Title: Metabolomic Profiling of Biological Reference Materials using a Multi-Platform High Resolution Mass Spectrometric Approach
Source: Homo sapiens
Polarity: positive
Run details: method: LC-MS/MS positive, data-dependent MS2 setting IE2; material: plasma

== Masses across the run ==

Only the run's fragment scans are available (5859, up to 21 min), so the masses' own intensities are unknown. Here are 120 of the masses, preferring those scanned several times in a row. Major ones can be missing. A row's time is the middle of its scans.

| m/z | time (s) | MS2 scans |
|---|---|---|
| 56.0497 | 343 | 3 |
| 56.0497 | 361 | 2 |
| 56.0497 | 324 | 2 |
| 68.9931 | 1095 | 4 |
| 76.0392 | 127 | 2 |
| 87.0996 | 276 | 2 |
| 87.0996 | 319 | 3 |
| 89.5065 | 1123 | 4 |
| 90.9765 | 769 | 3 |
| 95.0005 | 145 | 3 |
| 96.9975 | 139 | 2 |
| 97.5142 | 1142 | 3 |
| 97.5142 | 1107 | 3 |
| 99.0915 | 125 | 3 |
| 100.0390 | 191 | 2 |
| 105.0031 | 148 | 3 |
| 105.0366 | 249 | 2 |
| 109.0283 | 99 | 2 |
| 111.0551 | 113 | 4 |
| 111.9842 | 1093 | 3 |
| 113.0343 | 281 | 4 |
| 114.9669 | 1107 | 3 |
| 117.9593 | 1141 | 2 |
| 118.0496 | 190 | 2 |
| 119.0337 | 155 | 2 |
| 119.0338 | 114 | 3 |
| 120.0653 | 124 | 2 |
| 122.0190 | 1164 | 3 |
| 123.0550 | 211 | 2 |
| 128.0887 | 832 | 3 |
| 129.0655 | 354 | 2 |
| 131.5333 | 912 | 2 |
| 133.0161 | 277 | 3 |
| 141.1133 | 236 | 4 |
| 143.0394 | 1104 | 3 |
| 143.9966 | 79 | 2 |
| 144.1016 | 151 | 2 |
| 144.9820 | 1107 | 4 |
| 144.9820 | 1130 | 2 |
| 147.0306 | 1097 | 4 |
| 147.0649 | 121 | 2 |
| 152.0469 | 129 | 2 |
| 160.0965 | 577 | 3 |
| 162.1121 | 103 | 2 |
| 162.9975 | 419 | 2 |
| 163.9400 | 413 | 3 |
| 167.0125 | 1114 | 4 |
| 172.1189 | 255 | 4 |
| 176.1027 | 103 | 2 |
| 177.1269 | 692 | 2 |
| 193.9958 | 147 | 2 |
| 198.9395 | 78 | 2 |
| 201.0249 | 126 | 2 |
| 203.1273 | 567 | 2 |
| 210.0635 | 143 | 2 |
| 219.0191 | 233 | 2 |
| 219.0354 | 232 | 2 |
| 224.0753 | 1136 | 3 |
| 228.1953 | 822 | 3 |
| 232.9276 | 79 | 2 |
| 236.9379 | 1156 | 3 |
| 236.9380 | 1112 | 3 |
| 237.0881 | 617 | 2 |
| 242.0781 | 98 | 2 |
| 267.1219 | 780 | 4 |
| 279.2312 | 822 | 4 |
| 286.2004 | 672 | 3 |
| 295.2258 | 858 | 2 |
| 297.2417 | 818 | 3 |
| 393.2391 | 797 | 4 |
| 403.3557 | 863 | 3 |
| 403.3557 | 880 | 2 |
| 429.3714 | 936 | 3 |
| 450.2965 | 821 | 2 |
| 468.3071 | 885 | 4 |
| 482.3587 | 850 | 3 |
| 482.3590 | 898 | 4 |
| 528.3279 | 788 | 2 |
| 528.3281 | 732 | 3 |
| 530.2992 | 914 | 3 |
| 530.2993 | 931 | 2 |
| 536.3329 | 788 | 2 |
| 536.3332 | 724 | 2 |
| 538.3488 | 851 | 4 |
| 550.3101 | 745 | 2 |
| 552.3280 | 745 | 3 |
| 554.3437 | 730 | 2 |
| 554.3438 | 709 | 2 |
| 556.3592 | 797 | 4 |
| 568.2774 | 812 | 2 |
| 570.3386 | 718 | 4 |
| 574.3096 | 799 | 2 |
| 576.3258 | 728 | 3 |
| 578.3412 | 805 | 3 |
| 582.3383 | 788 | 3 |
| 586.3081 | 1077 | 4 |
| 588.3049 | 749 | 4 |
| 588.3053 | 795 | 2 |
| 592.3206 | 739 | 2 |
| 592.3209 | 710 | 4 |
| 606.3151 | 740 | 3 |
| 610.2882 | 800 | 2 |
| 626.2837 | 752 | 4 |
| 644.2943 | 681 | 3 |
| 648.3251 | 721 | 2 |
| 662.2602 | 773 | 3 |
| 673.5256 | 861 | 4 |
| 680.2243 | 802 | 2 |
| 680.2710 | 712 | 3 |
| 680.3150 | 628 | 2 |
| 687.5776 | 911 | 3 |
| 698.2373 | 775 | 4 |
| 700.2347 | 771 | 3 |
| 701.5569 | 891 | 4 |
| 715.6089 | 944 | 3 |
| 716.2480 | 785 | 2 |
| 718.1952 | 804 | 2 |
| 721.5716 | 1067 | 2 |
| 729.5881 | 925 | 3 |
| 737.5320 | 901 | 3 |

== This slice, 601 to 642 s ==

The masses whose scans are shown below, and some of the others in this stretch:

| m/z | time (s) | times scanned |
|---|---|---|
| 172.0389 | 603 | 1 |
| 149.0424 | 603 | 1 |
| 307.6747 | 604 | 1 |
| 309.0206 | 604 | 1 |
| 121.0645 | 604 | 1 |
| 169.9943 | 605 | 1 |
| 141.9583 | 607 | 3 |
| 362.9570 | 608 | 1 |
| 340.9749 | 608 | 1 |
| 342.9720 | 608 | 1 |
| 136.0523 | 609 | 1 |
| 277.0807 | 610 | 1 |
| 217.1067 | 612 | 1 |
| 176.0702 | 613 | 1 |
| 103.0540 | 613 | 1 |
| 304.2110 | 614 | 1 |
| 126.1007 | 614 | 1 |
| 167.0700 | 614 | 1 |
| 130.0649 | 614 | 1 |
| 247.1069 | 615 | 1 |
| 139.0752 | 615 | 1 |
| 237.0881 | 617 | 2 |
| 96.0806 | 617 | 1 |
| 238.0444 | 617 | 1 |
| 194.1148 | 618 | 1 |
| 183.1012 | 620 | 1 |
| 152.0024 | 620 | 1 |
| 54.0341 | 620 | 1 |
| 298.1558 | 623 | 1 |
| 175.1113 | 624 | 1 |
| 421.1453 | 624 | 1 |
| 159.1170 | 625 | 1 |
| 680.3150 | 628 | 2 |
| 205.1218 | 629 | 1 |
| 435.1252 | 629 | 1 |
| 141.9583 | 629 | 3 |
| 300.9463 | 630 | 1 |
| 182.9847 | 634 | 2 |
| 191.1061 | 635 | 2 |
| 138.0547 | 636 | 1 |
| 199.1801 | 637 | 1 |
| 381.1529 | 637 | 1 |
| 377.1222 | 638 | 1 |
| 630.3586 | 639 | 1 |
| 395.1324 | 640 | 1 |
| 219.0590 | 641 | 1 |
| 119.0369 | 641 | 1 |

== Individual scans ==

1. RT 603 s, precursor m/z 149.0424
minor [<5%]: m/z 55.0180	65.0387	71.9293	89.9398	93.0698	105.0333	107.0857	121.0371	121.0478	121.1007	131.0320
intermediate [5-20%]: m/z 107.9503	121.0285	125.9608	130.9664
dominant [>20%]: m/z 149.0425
Composition C8H6NO2+; not identified further. The selected precursor is its M+1 isotope peak.

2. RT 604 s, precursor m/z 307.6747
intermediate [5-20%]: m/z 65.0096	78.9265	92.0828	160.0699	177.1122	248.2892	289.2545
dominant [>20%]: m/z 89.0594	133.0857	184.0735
By mass alone: 89.0594 C4H9O2+. Commonly read as 89.0594 (polyethylene glycol unit), though other structures fit.

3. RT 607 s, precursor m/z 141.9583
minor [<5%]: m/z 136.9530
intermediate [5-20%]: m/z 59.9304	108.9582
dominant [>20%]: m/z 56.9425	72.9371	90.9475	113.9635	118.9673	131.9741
Reads as inorganic or metal-containing ion. Estimated probability 0.80.

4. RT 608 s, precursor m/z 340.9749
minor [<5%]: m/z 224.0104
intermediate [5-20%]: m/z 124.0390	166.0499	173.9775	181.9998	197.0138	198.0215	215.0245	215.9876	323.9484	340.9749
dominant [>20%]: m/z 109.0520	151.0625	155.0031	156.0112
Tentative formulas, best first: C10H11Cl2N2O5S+ 0.15. By mass alone: 124.0390 C6H6NO2+.

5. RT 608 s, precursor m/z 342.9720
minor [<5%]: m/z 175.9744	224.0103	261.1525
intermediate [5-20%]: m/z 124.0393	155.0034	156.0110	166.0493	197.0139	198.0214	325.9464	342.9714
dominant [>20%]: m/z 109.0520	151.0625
Tentative formulas, best first: C12H9BrFN2O4+ 0.29. By mass alone: 124.0393 C6H6NO2+.

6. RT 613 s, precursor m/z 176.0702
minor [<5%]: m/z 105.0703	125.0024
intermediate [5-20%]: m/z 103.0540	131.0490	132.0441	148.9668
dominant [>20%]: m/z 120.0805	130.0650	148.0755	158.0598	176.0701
Ion C10H10NO2+, likely [M+H]+ of C10H9NO2; structure open. Estimated probability 0.91.
Peak assignments: 176.0701: C10H10NO2+ precursor; 158.0598: C10H8NO+; 148.0755: C9H10NO+; 132.0441: C8H6NO+; 131.0490: C9H7O+; 130.0650: C9H8N+; 120.0805: C8H10N+; 105.0703: C8H9+; 103.0540: C8H7+

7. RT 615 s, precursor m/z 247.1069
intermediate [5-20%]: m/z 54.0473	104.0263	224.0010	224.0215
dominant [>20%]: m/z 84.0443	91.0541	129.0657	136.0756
[M+H]+ of C13H14N2O3; best candidate, uncertain: Antineoplaston A10, O=C1CCC(NC(=O)Cc2ccccc2)C(=O)N1. Estimated probability 0.67. Class: Carboxylic acids and derivatives.
Peak assignments: 136.0756: C8H10NO+; 129.0657: C5H9N2O2+; 104.0263: C7H4O+•; 91.0541: C7H7+; 84.0443: C4H6NO+
Ranked candidates: 0.67 Antineoplaston A10, O=C1CCC(NC(=O)Cc2ccccc2)C(=O)N1 as [M+H]+; 0.11 Phenylacetylglutamine, NC(=O)CCC(NC(=O)Cc1ccccc1)C(=O)O as [M+H-H2O]+; 0.04 O=C1CCC(NC(=O)C2=CC=CCC=C2)C(=O)N1 as [M+H]+; 0.18 other

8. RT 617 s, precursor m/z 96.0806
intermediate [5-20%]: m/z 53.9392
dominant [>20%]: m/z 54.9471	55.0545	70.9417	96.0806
Composition C6H10N+; not identified further. Estimated probability 0.95.
Peak assignments: 96.0806: C6H10N+ precursor; 55.0545: C4H7+

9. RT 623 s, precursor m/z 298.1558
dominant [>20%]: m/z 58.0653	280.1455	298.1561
Tentative formulas, best first: C16H25ClNO2+ 0.29; C15H25NO3P+ 0.13. Precursor loses H2O to 280.1455. By mass alone: 58.0653 C3H8N+.

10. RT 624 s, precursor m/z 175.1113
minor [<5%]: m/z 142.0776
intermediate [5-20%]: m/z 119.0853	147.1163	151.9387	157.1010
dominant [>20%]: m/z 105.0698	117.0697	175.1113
Composition C12H15O+; not identified further. Estimated probability 1.00.
Peak assignments: 175.1113: C12H15O+ precursor; 157.1010: C12H13+; 147.1163: C11H15+; 119.0853: C9H11+; 117.0697: C9H9+; 105.0698: C8H9+

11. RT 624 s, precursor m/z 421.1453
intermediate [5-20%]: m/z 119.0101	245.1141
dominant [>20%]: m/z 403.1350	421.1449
Ion formula probably C19H26NaO9+. This scan alone may not settle the call. Estimated probability 0.82.
Peak assignments: 421.1449: C19H26NaO9+ precursor; 403.1350: C19H24NaO8+; 245.1141: C13H18NaO3+; 119.0101: C5H4NaO2+

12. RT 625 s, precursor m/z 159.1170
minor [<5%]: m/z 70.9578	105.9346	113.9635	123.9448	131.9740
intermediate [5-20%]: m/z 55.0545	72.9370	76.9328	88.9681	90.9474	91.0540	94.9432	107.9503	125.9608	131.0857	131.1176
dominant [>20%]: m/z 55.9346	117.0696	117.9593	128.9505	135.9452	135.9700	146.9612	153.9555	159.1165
Composition C12H15+; not identified further. This scan alone may not settle the call. Much of the strong signal is not assigned to this ion.

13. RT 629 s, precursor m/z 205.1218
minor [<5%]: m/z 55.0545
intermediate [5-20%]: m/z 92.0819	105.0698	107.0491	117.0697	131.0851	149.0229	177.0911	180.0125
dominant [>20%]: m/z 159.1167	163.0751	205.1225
Composition C13H17O2+; not identified further. Estimated probability 1.00. Class: Phenylpropanoic acids.
Peak assignments: 205.1225: C13H17O2+ precursor; 177.0911: C11H13O2+; 163.0751: C10H11O2+; 159.1167: C12H15+; 131.0851: C10H11+; 117.0697: C9H9+; 107.0491: C7H7O+; 105.0698: C8H9+; 55.0545: C4H7+

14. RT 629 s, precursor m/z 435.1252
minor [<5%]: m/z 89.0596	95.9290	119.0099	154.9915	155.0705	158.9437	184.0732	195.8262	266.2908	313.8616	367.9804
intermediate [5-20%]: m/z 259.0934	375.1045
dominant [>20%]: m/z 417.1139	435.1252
Composition C19H24NaO10+; not identified further. Estimated probability 0.95. Class: Organooxygen compounds.
Peak assignments: 435.1252: C19H24NaO10+ precursor; 417.1139: C19H22NaO9+; 375.1045: C17H20NaO8+; 259.0934: C13H16NaO4+; 155.0705: C8H11O3+; 119.0099: C5H4NaO2+; 89.0596: C4H9O2+

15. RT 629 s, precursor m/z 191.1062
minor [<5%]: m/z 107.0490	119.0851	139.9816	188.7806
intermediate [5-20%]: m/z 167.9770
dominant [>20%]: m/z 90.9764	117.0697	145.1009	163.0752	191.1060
Ion C12H15O2+, likely [M+H]+ of C12H14O2; structure open. Estimated probability 0.77.
Peak assignments: 191.1060: C12H15O2+ precursor; 163.0752: C10H11O2+; 145.1009: C11H13+; 119.0851: C9H11+; 117.0697: C9H9+; 107.0490: C7H7O+

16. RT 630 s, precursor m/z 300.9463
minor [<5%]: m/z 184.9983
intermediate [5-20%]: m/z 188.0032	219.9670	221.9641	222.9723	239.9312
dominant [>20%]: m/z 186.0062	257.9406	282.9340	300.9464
Reads as inorganic or metal-containing ion. Estimated probability 0.80.

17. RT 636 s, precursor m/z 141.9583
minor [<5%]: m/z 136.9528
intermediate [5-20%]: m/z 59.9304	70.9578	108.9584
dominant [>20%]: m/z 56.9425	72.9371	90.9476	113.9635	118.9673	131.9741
Reads as inorganic or metal-containing ion. Estimated probability 0.80.

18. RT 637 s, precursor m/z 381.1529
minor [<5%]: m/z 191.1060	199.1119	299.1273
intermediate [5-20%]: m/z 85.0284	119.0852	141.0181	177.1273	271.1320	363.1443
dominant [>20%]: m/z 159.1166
Composition C19H25O8+; not identified further. Estimated probability 0.99.
Peak assignments: 363.1443: C19H23O7+; 299.1273: C18H19O4+; 271.1320: C17H19O3+; 199.1119: C14H15O+; 191.1060: C12H15O2+; 177.1273: C12H17O+; 159.1166: C12H15+; 141.0181: C6H5O4+; 119.0852: C9H11+; 85.0284: C4H5O2+

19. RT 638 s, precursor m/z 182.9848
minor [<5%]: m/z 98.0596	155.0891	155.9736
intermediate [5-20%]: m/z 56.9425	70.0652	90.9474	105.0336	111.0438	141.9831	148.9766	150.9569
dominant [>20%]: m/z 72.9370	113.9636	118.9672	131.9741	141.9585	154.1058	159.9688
Reads as inorganic or metal-containing ion. Estimated probability 0.80.

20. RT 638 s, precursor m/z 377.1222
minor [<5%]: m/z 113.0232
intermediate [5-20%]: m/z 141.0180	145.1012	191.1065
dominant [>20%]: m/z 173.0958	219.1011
Ion formula probably C19H21O8+. Estimated probability 0.80.
Peak assignments: 219.1011: C13H15O3+; 191.1065: C12H15O2+; 173.0958: C12H13O+; 145.1012: C11H13+; 141.0180: C6H5O4+; 113.0232: C5H5O3+

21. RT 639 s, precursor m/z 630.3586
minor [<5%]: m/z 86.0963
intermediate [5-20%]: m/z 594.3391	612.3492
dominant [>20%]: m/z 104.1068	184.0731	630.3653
Precursor loses H2O to 612.3492, 2 H2O to 594.3391. By mass alone: 104.1068 C5H14NO+. Commonly read as 104.1068 (choline), though other structures fit.

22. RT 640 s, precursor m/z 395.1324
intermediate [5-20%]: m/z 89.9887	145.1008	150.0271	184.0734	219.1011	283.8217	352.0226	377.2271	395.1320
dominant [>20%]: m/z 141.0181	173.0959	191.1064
Composition C19H23O9+; not identified further. Estimated probability 0.92.
Peak assignments: 395.1320: C19H23O9+ precursor; 219.1011: C13H15O3+; 191.1064: C12H15O2+; 173.0959: C12H13O+; 145.1008: C11H13+; 141.0181: C6H5O4+
Ranked candidates for C19H24O10 [M+H-H2O]+: 0.30 CC(Cc1ccc(C(C)C(=O)OC2OC(C(=O)O)C(O)C(O)C2O)cc1)C(=O)O; 0.70 other

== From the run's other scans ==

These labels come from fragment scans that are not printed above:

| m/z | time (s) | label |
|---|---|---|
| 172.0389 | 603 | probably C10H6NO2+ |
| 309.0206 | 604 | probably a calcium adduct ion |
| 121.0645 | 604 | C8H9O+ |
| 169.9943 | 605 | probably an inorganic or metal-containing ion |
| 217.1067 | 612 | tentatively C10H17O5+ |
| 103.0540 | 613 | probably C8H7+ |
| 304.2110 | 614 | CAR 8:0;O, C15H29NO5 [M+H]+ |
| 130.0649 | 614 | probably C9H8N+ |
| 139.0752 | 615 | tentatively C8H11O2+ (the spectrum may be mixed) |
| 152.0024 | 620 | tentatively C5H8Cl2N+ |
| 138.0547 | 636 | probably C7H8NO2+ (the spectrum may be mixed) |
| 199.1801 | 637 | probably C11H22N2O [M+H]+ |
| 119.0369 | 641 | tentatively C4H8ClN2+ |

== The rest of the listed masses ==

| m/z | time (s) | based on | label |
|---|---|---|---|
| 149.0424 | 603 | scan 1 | perhaps an isotope peak of C8H6NO2+ |
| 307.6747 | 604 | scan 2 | unlabelled |
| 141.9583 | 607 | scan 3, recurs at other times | probably an inorganic or metal-containing ion (perhaps background, or a peak's tail) |
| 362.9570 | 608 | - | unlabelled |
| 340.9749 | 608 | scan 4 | unlabelled |
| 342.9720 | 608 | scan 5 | unlabelled |
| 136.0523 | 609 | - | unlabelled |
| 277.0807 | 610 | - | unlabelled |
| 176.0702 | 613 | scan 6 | probably C10H9NO2 [M+H]+ |
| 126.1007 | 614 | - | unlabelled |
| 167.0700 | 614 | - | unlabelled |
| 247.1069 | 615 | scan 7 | tentatively Antineoplaston A10, C13H14N2O3 [M+H]+ |
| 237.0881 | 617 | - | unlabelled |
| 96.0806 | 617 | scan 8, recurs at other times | C6H10N+ (perhaps background, or a peak's tail) |
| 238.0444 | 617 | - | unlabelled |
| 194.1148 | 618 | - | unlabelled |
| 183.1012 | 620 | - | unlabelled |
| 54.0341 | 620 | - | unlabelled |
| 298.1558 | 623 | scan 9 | unlabelled |
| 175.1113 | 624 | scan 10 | C12H15O+ |
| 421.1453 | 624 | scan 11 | tentatively C19H26NaO9+ |
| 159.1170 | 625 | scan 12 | probably C12H15+ (the spectrum may be mixed) |
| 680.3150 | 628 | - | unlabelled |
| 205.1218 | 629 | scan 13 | C13H17O2+ |
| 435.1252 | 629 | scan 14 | C19H24NaO10+ |
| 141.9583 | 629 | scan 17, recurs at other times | probably an inorganic or metal-containing ion (perhaps background, or a peak's tail) |
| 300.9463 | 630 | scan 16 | probably an inorganic or metal-containing ion |
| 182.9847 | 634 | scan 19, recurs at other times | probably an inorganic or metal-containing ion (perhaps background, or a peak's tail) |
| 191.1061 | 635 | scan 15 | probably C12H14O2 [M+H]+ |
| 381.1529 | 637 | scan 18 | C19H25O8+ |
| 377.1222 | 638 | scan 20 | tentatively C19H21O8+ |
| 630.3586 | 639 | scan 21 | unlabelled |
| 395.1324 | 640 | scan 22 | C19H23O9+ |
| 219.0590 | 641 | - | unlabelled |